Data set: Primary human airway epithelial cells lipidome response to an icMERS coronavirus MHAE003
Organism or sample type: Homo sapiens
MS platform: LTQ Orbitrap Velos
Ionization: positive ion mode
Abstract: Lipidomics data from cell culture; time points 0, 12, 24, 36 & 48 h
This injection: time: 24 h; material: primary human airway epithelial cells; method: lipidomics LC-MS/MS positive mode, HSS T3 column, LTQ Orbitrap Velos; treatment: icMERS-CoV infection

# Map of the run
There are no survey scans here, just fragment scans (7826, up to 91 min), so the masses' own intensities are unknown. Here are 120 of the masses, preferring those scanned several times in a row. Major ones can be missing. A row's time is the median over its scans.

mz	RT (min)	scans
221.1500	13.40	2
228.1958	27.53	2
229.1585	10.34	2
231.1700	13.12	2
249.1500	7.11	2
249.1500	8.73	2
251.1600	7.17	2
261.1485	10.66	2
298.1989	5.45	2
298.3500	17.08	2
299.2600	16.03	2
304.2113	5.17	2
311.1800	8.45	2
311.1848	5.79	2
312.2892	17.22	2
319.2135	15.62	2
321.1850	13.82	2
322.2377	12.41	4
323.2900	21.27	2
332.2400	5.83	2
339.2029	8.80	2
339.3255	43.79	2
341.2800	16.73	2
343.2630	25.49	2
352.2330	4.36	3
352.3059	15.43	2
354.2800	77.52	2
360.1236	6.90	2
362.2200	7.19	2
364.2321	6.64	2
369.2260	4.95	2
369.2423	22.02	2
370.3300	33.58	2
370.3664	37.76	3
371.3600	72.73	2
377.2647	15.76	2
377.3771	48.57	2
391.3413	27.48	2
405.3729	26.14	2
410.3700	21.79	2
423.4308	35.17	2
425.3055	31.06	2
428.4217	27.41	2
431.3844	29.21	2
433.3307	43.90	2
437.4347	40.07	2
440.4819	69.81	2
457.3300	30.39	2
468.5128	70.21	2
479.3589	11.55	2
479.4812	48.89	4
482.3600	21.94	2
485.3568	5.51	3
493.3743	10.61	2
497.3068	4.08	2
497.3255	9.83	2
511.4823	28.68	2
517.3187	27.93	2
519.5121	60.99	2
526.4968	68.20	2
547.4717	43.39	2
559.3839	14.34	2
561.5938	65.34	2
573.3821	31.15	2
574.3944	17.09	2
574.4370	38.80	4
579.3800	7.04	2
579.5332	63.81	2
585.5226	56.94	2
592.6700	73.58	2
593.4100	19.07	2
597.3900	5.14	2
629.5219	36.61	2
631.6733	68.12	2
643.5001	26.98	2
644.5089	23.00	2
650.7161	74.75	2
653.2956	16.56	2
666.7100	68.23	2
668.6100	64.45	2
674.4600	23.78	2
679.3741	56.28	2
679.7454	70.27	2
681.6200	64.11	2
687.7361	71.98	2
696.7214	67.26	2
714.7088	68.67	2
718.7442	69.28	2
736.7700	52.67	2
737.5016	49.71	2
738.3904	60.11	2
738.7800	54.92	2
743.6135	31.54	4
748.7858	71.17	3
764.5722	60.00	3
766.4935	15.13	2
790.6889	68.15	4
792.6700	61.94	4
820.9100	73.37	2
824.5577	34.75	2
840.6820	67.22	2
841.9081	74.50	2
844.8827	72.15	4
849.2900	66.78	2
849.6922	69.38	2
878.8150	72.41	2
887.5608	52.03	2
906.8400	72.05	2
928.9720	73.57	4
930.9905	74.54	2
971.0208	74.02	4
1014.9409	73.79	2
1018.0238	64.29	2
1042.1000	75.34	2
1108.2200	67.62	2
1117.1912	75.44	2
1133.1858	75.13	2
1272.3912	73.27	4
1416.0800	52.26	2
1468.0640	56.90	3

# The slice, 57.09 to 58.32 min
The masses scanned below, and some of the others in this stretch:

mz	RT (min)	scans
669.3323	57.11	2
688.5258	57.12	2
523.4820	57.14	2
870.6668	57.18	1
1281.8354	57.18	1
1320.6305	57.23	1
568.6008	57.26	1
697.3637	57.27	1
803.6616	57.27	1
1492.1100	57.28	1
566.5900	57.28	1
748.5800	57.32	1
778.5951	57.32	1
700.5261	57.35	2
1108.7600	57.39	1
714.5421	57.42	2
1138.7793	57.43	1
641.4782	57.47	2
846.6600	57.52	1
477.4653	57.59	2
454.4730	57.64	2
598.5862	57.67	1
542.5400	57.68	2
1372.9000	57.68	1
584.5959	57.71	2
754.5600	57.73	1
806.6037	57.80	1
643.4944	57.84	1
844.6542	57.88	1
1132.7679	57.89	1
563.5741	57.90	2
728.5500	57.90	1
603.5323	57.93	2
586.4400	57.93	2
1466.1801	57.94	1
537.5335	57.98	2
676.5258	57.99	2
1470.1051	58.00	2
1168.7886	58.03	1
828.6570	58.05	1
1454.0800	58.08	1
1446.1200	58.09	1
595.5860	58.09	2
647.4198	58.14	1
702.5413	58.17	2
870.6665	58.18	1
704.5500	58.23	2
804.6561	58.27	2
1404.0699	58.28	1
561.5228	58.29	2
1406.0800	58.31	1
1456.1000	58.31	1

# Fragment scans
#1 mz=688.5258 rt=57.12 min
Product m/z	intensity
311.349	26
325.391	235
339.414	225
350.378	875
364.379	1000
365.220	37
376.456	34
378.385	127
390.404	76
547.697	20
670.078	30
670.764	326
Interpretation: Tentative composition C38H75NO7P+. Some main peaks are unassigned, so the spectrum may be mixed.

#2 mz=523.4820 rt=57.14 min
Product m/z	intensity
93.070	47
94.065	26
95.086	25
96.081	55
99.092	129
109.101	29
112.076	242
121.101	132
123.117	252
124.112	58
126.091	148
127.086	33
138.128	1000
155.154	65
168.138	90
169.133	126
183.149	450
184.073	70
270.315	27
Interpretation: Candidate ion formulas, none certain: C32H63N2O3+ 0.62. The first would be C32H62N2O3 as [M+H]+. Under C32H63N2O3+: assigned ions: 183.149 C10H19N2O+, 169.133 C9H17N2O+, 168.138 C10H18NO+, 155.154 C9H19N2+, 138.128 C9H16N+, 126.091 C7H12NO+, 124.112 C8H14N+, 123.117 C9H15+, 121.101 C9H13+, 112.076 C6H10NO+, 99.092 C5H11N2+, 96.081 C6H10N+, 93.070 C7H9+. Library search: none.

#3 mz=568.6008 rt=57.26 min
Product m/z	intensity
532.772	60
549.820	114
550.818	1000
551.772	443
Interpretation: Composition C37H78NO2+; not identified further. This scan alone may not settle the call.

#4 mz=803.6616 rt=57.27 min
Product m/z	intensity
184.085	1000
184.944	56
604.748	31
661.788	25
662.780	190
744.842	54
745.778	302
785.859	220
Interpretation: Likely the lipid SM 40:1;O3 (C45H91N2O7P, [M+H]+). This scan alone may not settle the call.

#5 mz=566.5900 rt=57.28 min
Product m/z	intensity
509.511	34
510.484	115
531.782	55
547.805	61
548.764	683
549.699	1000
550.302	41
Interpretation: Likely inorganic or metal-containing ion.

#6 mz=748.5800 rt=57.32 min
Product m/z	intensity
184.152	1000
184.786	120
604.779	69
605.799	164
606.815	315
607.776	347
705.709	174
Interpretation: Tentative composition C41H83NO8P+. This scan alone may not settle the call. Some main peaks are unassigned, so the spectrum may be mixed.

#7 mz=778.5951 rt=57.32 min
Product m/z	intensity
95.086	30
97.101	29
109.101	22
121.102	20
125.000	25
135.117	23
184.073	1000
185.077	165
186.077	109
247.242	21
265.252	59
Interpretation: Likely the lipid PS O-36:0 (C42H84NO9P, [M+H]+).
Peak assignments: 265.252 C18H33O+ | 184.073 C5H15NO4P+

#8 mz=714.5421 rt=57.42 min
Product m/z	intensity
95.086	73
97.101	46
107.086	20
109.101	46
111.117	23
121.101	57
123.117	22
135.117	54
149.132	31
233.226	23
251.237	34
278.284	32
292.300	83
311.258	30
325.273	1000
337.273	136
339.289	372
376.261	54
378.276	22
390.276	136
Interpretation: Likely formula C40H76NO7P ([M+H]+, ion C40H77NO7P+). Class: Glycerophospholipids.
Peak assignments: 390.276 C20H41NO4P+ | 376.261 C19H39NO4P+ | 339.289 C21H39O3+ | 337.273 C21H37O3+ | 325.273 C20H37O3+ | 292.300 C20H38N+ | 135.117 C10H15+ | 121.101 C9H13+ | 109.101 C8H13+ | 97.101 C7H13+ | 95.086 C7H11+

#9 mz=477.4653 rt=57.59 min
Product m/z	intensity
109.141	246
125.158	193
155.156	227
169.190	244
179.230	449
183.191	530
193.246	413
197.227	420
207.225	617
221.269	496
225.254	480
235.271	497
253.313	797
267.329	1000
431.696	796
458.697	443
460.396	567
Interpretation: Composition C32H61O2+; not identified further. This scan alone may not settle the call. Some main peaks are unassigned, so the spectrum may be mixed.

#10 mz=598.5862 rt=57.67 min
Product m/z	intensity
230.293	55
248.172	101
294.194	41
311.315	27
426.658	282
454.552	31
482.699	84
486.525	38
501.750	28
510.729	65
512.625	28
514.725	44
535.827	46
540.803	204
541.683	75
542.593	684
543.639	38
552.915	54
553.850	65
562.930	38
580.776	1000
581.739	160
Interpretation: Likely inorganic or metal-containing ion.

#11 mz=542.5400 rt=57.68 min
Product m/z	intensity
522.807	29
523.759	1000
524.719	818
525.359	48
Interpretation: Likely inorganic or metal-containing ion.

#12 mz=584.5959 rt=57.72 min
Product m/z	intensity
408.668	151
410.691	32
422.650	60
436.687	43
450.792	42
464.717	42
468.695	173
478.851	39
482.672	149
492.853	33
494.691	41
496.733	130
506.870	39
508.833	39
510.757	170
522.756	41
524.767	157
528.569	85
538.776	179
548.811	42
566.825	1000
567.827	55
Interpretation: Likely inorganic or metal-containing ion.

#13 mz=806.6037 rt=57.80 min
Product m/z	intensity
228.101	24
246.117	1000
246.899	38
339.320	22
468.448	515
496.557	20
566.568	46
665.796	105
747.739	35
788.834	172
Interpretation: Tentative composition C47H85NO7P+.
Peak assignments: 566.568 C40H72N+

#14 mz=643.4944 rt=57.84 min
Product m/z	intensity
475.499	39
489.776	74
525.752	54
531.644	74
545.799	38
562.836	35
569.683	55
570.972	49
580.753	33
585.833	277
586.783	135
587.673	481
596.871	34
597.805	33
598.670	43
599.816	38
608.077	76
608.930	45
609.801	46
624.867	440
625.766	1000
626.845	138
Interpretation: Tentative composition C40H67O6+. This scan alone may not settle the call.

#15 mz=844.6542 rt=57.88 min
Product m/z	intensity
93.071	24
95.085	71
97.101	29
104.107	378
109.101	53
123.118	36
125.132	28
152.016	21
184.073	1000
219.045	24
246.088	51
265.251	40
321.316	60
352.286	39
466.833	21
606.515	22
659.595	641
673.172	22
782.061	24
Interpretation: Small ions: 109.101 C8H13+, 104.107 C5H14NO+, 95.085 C7H11+. Formula: undetermined. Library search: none.

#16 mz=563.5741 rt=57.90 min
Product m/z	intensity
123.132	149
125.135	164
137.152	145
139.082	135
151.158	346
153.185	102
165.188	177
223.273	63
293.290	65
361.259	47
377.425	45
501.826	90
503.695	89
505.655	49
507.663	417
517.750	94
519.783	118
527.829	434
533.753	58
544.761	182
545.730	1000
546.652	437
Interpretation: Likely inorganic or metal-containing ion.

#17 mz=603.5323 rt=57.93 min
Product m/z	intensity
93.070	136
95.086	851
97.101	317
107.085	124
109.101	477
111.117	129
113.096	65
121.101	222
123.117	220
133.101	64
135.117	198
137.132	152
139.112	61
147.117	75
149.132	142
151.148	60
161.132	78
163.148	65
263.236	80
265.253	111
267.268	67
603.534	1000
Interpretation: Likely formula C39H72O5 ([M+H-H2O]+, ion C39H71O4+). Class: Glycerolipids.
Peak assignments: 603.534 precursor | 267.268 C18H35O+ | 265.253 C18H33O+ | 263.236 C18H31O+ | 163.148 C12H19+ | 161.132 C12H17+ | 151.148 C11H19+ | 149.132 C11H17+ | 147.117 C11H15+ | 139.112 C9H15O+ | 137.132 C10H17+ | 135.117 C10H15+ | 133.101 C10H13+ | 123.117 C9H15+ | 121.101 C9H13+ | 113.096 C7H13O+ | 111.117 C8H15+ | 109.101 C8H13+ | 107.085 C8H11+ | 97.101 C7H13+ | 95.086 C7H11+ | 93.070 C7H9+

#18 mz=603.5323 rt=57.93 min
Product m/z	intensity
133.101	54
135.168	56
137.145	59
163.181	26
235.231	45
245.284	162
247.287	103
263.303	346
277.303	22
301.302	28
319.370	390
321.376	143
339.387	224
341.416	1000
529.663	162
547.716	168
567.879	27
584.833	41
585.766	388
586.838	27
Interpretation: Composition C39H71O4+; not identified further. This scan alone may not settle the call.

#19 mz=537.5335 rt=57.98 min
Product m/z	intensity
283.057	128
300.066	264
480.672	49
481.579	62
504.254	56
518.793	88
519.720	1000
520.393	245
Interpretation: Likely inorganic or metal-containing ion.

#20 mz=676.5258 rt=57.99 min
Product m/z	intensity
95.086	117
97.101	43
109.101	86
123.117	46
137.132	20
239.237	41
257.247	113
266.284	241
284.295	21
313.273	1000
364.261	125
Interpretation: Likely formula C37H74NO7P ([M+H]+, ion C37H75NO7P+). Class: Glycerophospholipids.
Peak assignments: 364.261 C18H39NO4P+ | 313.273 C19H37O3+ | 266.284 C18H36N+ | 257.247 C16H33O2+ | 239.237 C16H31O+ | 123.117 C9H15+ | 109.101 C8H13+ | 97.101 C7H13+ | 95.086 C7H11+

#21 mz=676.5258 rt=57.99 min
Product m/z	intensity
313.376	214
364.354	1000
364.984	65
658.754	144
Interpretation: Composition C37H75NO7P+; not identified further. This scan alone may not settle the call.

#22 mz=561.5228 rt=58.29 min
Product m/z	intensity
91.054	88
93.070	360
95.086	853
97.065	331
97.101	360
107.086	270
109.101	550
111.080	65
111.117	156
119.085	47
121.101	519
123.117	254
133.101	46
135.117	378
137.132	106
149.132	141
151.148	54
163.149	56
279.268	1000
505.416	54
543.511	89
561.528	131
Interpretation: Likely formula C37H68O3 ([M+H]+, ion C37H69O3+).
Peak assignments: 561.528 precursor | 543.511 C37H67O2+ (H2O lost) | 279.268 C19H35O+ | 163.149 C12H19+ | 151.148 C11H19+ | 149.132 C11H17+ | 137.132 C10H17+ | 135.117 C10H15+ | 133.101 C10H13+ | 123.117 C9H15+ | 121.101 C9H13+ | 119.085 C9H11+ | 111.117 C8H15+ | 111.080 C7H11O+ | 109.101 C8H13+ | 107.086 C8H11+ | 97.101 C7H13+ | 97.065 C6H9O+ | 95.086 C7H11+ | 93.070 C7H9+ | 91.054 C7H7+

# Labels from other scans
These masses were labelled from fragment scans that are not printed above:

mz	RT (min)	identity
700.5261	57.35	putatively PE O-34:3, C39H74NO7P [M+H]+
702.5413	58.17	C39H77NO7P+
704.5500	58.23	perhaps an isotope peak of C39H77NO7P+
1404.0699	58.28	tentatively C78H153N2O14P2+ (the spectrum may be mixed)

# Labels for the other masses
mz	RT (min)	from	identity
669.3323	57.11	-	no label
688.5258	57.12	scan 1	tentatively C38H75NO7P+ (the spectrum may be mixed)
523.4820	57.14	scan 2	no label
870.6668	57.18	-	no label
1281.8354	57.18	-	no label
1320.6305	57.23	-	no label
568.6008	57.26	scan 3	probably C37H78NO2+
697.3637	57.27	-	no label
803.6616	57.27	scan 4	likely SM 40:1;O3, C45H91N2O7P [M+H]+
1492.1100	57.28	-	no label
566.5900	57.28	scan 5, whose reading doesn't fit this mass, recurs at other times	no label (perhaps background, or a peak's tail)
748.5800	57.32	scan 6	tentatively C41H83NO8P+ (the spectrum may be mixed)
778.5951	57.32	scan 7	likely PS O-36:0, C42H84NO9P [M+H]+
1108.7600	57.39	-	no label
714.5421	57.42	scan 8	probably C40H76NO7P [M+H]+
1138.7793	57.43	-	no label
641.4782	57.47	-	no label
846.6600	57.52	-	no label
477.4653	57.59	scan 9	probably C32H61O2+ (the spectrum may be mixed)
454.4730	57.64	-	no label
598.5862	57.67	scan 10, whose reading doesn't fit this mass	no label
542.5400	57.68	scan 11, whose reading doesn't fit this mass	no label
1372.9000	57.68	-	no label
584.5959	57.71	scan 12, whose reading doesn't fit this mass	no label
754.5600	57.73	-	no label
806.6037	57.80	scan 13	tentatively C47H85NO7P+
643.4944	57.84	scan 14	tentatively C40H67O6+
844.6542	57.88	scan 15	no label
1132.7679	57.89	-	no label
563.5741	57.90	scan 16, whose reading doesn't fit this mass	no label
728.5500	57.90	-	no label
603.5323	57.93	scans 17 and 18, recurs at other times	probably C39H72O5 [M+H-H2O]+ (perhaps background, or a peak's tail)
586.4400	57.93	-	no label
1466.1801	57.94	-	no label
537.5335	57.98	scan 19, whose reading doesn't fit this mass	no label
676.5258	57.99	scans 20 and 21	probably C37H74NO7P [M+H]+
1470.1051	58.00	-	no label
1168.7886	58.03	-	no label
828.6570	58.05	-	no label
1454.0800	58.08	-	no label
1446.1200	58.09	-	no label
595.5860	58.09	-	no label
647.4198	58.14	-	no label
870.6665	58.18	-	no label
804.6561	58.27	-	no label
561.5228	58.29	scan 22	probably C37H68O3 [M+H]+
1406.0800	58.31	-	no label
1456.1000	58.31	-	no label